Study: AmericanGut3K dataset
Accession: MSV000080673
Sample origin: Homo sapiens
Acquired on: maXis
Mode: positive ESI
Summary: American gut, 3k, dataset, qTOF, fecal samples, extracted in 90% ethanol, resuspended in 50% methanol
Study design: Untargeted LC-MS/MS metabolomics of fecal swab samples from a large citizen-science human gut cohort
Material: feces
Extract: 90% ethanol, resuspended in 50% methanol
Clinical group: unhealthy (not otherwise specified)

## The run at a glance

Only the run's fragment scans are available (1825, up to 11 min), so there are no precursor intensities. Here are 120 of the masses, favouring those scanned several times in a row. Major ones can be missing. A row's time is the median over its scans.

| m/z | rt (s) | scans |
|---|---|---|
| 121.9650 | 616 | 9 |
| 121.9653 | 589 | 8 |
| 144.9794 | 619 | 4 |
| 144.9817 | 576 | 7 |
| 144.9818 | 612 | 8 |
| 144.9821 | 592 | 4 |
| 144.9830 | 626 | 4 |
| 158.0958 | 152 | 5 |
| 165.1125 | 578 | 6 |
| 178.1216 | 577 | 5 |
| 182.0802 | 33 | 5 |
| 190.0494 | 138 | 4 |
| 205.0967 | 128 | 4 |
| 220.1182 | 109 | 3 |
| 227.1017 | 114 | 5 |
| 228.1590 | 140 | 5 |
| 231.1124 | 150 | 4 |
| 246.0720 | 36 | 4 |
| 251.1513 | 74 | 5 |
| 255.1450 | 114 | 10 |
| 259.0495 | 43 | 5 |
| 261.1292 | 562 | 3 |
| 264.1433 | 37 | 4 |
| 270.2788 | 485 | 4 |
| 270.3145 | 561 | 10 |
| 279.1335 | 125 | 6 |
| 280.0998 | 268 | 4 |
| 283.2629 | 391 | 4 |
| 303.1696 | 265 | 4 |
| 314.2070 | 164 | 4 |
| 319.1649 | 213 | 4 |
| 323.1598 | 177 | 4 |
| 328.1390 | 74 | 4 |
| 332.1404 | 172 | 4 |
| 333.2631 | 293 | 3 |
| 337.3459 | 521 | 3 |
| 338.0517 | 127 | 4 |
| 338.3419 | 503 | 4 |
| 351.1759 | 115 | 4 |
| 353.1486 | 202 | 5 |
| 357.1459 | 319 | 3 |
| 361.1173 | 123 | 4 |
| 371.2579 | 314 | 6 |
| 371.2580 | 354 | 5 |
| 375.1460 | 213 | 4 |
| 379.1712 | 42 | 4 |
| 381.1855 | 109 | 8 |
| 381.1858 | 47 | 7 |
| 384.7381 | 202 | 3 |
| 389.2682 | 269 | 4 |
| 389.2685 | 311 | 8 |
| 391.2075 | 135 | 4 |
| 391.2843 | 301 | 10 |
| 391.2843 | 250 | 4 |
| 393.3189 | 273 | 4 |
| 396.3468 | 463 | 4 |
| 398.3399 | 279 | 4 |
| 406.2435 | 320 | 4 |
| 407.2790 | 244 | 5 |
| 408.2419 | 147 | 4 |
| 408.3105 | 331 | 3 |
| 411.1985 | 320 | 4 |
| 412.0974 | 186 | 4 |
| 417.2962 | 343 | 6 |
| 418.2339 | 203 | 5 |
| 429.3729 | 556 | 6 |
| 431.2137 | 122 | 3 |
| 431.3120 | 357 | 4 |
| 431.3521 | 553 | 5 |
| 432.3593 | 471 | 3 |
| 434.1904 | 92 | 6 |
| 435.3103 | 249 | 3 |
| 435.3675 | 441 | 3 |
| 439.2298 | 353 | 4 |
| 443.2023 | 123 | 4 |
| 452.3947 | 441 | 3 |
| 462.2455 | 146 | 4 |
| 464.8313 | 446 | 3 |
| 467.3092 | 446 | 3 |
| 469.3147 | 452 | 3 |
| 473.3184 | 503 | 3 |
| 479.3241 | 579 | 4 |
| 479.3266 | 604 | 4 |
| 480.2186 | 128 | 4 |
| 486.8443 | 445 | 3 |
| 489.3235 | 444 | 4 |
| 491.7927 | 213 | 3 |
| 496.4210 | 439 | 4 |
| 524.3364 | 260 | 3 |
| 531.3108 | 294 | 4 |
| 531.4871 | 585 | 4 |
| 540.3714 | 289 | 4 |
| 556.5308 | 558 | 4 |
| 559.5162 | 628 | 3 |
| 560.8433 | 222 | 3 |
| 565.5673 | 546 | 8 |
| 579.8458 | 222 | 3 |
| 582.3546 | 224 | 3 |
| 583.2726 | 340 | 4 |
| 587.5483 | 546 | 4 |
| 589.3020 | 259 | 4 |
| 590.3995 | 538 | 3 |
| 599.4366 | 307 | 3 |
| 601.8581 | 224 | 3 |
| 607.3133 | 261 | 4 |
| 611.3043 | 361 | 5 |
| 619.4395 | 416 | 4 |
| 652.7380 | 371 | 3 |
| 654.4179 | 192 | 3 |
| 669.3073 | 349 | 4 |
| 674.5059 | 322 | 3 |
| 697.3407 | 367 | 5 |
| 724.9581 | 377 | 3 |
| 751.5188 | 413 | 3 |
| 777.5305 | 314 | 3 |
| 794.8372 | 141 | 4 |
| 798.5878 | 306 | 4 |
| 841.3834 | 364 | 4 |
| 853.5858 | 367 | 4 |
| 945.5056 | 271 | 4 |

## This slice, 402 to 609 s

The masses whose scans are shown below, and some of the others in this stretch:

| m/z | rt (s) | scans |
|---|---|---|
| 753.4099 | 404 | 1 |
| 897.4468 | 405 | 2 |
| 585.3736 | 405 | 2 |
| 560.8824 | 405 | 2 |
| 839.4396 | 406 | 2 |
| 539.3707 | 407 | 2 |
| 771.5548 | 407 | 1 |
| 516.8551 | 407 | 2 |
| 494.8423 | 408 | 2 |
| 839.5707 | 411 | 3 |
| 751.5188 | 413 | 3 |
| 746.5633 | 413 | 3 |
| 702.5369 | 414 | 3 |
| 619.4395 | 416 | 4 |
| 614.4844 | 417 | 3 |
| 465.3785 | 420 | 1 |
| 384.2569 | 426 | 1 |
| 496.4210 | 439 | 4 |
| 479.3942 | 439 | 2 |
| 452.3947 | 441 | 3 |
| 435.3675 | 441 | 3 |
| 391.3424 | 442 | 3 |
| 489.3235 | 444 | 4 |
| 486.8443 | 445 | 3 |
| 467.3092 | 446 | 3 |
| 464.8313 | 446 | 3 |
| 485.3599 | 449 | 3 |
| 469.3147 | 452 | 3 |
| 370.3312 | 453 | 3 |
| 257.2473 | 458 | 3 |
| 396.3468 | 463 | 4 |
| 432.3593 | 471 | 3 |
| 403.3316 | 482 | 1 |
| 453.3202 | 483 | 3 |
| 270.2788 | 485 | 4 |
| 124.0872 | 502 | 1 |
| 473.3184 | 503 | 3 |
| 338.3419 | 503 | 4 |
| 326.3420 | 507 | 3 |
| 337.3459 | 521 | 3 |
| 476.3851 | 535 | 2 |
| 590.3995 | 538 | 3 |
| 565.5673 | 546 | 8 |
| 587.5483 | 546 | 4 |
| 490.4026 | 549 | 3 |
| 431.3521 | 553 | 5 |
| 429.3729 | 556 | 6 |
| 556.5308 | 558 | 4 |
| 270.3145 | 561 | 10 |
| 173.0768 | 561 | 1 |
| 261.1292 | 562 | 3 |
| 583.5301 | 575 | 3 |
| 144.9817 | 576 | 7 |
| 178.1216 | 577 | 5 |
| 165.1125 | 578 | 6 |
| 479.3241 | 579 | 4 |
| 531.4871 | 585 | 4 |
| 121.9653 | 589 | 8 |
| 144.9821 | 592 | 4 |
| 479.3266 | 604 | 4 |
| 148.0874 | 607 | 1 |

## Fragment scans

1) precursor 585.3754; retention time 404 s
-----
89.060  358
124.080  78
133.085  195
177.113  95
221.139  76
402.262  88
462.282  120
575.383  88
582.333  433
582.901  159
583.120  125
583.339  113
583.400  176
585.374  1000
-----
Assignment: Small ions: 89.060 C4H9O2+.

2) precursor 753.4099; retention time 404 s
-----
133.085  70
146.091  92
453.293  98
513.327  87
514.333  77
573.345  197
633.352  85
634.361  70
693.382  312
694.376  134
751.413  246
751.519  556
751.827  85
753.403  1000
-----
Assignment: Neutral losses: C6H12O6 to 573.345. Small ions: 146.091 C5H12N3O2+.

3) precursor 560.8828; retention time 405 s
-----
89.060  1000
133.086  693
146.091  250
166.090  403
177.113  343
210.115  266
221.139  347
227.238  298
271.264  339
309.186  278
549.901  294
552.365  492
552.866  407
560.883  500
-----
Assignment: Small ions: 146.091 C5H12N3O2+, 133.086 C6H13O3+, 89.060 C4H9O2+.

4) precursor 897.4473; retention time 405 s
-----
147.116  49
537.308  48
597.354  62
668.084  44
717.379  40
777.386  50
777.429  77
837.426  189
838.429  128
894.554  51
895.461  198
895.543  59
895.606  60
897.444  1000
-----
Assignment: Best ion formula, uncertain: C43H70NaO18+. This scan alone may not settle the call.
Fragment ions: 147.116: C11H15+; 537.308: C29H45O9+; 717.379: C37H58NaO12+; 777.429: C38H65O16+; 897.444: C43H70NaO18+ precursor

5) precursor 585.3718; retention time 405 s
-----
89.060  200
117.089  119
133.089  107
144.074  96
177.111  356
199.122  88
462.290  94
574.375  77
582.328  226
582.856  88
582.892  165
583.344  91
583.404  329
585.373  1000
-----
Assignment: Small ions: 89.060 C4H9O2+.

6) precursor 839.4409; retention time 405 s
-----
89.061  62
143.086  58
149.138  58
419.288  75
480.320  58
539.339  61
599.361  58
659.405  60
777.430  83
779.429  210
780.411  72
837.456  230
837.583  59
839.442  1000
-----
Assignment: Best ion formula, uncertain: C41H68NaO16+. This scan alone may not settle the call.

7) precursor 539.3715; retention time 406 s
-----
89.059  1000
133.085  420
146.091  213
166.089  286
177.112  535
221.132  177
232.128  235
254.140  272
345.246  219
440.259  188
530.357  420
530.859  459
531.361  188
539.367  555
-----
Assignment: Small ions: 146.091 C5H12N3O2+, 89.059 C4H9O2+.

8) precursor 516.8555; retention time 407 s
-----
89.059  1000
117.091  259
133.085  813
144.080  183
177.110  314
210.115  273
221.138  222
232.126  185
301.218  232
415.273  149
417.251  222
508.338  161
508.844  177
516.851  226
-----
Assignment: Small ions: 89.059 C4H9O2+.

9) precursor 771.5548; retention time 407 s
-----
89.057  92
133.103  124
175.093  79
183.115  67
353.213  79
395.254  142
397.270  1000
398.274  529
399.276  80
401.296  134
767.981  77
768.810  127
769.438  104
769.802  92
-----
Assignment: Best ion formula, uncertain: C48H76NaO6+. This ion alone may not settle the call.
Fragment ions: 353.213: C23H29O3+; 395.254: C24H36NaO3+

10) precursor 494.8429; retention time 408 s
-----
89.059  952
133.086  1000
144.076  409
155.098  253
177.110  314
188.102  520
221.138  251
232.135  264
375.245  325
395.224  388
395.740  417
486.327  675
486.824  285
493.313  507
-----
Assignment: Small ions: 89.059 C4H9O2+.

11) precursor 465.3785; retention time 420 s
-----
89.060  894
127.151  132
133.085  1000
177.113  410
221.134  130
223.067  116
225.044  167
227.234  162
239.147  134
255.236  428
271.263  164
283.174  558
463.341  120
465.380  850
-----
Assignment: Likely formula C25H52O7 ([M+H]+, ion C25H53O7+).
Structure candidates for C25H52O7 [M+H]+, most likely first: 0.26 CCCCCCCCCCCCCOCCOCCOCCOCCOCCOCCO; 0.04 CC(C)CCCCCCCCCCOCCOCCOCCOCCOCCOCCO; 0.70 something else
Fragment ions: 239.147: C10H23O6+; 271.263: C17H35O2+; 283.174: C12H27O7+; 465.380: C25H53O7+ precursor

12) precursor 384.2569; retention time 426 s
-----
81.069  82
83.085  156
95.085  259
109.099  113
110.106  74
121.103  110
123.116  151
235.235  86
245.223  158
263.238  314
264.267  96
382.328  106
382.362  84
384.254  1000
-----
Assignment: Small ions: 95.085 C7H11+, 83.085 C6H11+.

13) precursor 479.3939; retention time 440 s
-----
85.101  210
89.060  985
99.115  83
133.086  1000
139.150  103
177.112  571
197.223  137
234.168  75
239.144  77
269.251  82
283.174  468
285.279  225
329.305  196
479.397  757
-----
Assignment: Likely formula C26H54O7 ([M+H]+, ion C26H55O7+).
Structure candidates for C26H54O7 [M+H]+, most likely first: 0.47 3,6,9,12,15,18-Hexaoxadotriacontan-1-ol, CCCCCCCCCCCCCCOCCOCCOCCOCCOCCOCCO; 0.53 something else
Fragment ions: 85.101: C6H13+; 283.174: C12H27O7+; 285.279: C18H37O2+; 329.305: C20H41O3+; 479.397: C26H55O7+ precursor

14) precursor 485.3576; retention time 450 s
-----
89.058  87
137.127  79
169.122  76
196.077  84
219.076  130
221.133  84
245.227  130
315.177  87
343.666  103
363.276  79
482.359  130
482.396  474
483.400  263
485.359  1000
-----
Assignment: Best ion formula, uncertain: C29H50NaO4+. This ion alone may not settle the call.

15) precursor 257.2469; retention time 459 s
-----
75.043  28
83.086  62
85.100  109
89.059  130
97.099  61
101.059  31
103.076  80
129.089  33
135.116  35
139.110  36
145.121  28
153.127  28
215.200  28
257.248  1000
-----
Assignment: Ion formula C16H33O2+; adduct and structure open.
Structure candidates for C16H32O2 [M+H]+, most likely first: 0.33 Methyl pentadecanoate, CCCCCCCCCCCCCCC(=O)OC; 0.06 Tetradecyl acetate, CCCCCCCCCCCCCCOC(C)=O; 0.04 Ethyl myristate, CCCCCCCCCCCCCC(=O)OCC; 0.57 something else
Fragment ions: 75.043: C3H7O2+; 83.086: C6H11+; 85.100: C6H13+; 101.059: C5H9O2+; 103.076: C5H11O2+; 135.116: C10H15+; 145.121: C8H17O2+; 215.200: C13H27O2+ (C3H6 lost); 257.248: C16H33O2+ precursor

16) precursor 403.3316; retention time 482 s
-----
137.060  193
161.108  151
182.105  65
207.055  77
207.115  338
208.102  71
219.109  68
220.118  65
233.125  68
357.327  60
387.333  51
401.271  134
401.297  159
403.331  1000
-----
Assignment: Neutral losses: CH2O2 to 357.327. Small ions: 137.060 C8H9O2+.

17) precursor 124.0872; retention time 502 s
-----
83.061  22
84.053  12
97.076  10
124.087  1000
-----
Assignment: Ion formula C6H10N3+; adduct and structure open.
Fragment ions: 83.061: C4H7N2+ (C2H3N lost); 97.076: C5H9N2+ (HCN lost); 124.087: C6H10N3+ precursor

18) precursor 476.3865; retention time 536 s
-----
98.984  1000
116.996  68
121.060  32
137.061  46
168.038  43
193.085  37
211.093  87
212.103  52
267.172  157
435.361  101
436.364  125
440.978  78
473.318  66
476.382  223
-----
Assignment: Ion formula C26H55NO4P+; adduct and structure open.
Fragment ions: 98.984: H4O4P+; 212.103: C7H19NO4P+; 267.172: C12H28O4P+; 435.361: C24H52O4P+ (C2H3N lost); 476.382: C26H55NO4P+ precursor

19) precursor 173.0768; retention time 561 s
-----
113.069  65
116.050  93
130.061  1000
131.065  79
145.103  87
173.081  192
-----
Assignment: Best ion formula, uncertain: C9H11NNaO+. The selected precursor is its M+1 isotope peak.

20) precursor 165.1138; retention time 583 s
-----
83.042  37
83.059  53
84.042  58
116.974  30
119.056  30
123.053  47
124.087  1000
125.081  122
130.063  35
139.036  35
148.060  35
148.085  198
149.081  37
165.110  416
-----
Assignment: Ion formula C8H13N4+; adduct and structure open.
Fragment ions: 124.087: C6H10N3+ (C2H3N lost); 125.081: C5H9N4+ (C3H4 lost); 148.085: C8H10N3+ (NH3 lost)

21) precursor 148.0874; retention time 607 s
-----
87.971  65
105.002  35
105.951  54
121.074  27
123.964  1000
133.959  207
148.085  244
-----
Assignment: Likely inorganic or metal-containing ion. This scan alone may not settle the call.

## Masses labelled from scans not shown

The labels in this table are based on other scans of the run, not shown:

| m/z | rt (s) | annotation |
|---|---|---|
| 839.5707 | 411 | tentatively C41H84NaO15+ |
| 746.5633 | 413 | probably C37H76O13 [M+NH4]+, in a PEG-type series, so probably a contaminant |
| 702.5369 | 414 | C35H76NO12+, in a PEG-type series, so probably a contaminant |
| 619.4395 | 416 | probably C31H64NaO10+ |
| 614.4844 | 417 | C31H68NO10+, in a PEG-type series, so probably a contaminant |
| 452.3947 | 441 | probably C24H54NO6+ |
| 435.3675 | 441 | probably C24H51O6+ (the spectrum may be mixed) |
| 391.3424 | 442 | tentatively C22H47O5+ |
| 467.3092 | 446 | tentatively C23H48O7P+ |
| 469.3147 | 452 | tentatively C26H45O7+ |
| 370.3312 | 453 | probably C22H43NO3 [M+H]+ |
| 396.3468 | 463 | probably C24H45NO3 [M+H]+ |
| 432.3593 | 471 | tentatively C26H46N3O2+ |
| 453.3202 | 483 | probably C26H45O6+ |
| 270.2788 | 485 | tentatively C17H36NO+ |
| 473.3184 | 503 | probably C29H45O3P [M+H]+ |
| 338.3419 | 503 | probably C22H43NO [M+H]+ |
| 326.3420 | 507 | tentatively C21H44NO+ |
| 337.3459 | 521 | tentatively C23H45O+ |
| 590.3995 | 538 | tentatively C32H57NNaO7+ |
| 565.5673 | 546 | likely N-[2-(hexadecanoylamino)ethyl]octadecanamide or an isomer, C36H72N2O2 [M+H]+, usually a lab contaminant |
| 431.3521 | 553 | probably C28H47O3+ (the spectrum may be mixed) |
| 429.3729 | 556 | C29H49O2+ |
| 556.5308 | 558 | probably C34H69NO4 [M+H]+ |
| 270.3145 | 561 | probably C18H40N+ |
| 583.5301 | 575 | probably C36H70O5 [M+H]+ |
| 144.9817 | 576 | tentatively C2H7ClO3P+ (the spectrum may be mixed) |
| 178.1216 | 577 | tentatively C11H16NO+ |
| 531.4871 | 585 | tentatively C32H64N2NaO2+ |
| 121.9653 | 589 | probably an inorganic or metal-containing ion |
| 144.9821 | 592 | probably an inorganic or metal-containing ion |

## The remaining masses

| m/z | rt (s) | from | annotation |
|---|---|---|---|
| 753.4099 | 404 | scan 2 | unassigned |
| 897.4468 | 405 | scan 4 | tentatively C43H70NaO18+ |
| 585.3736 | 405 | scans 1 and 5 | unassigned |
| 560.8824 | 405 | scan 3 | unassigned |
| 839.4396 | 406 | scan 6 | tentatively C41H68NaO16+ |
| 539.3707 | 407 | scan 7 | unassigned |
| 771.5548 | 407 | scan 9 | tentatively C48H76NaO6+ |
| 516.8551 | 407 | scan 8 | unassigned |
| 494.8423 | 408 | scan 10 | unassigned |
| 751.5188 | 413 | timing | probably [M+Na]+ of the molecule that gives 746.5633 (C37H76O13), in a PEG-type series, so probably a contaminant |
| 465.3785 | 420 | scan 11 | probably C25H52O7 [M+H]+ |
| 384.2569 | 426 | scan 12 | unassigned |
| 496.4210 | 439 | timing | probably [M+NH4]+ of the molecule that gives 479.3942 (C26H54O7) |
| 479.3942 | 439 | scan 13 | probably C26H54O7 [M+H]+ |
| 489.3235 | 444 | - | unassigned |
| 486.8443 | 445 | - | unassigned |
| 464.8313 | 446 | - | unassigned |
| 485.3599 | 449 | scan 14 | tentatively C29H50NaO4+ |
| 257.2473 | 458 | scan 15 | C16H33O2+ |
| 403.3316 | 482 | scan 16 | unassigned |
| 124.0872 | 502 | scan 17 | C6H10N3+ |
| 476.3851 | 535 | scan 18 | C26H55NO4P+ |
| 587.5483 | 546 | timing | probably [M+Na]+ of the molecule that gives 565.5673 (likely N-[2-(hexadecanoylamino)ethyl]octadecanamide or an isomer), usually a lab contaminant |
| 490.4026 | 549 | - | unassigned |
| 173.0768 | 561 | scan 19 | perhaps an isotope peak of C9H11NNaO+ |
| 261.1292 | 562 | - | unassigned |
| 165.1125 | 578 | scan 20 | C8H13N4+ |
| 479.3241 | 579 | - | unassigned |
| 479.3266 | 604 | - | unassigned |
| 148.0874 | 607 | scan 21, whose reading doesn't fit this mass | unassigned |

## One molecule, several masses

- At 413 s, 2 masses probably come from one molecule, C37H76O13, in a PEG-type series, so probably a contaminant: 746.5633 [M+NH4]+ and 751.5188 [M+Na]+.
- At 439 s, 2 masses probably come from one molecule, C26H54O7: 479.3942 [M+H]+ and 496.4210 [M+NH4]+.
- At 546 s, 2 masses probably come from one molecule, likely N-[2-(hexadecanoylamino)ethyl]octadecanamide or an isomer (C36H72N2O2), usually a lab contaminant: 565.5673 [M+H]+ and 587.5483 [M+Na]+.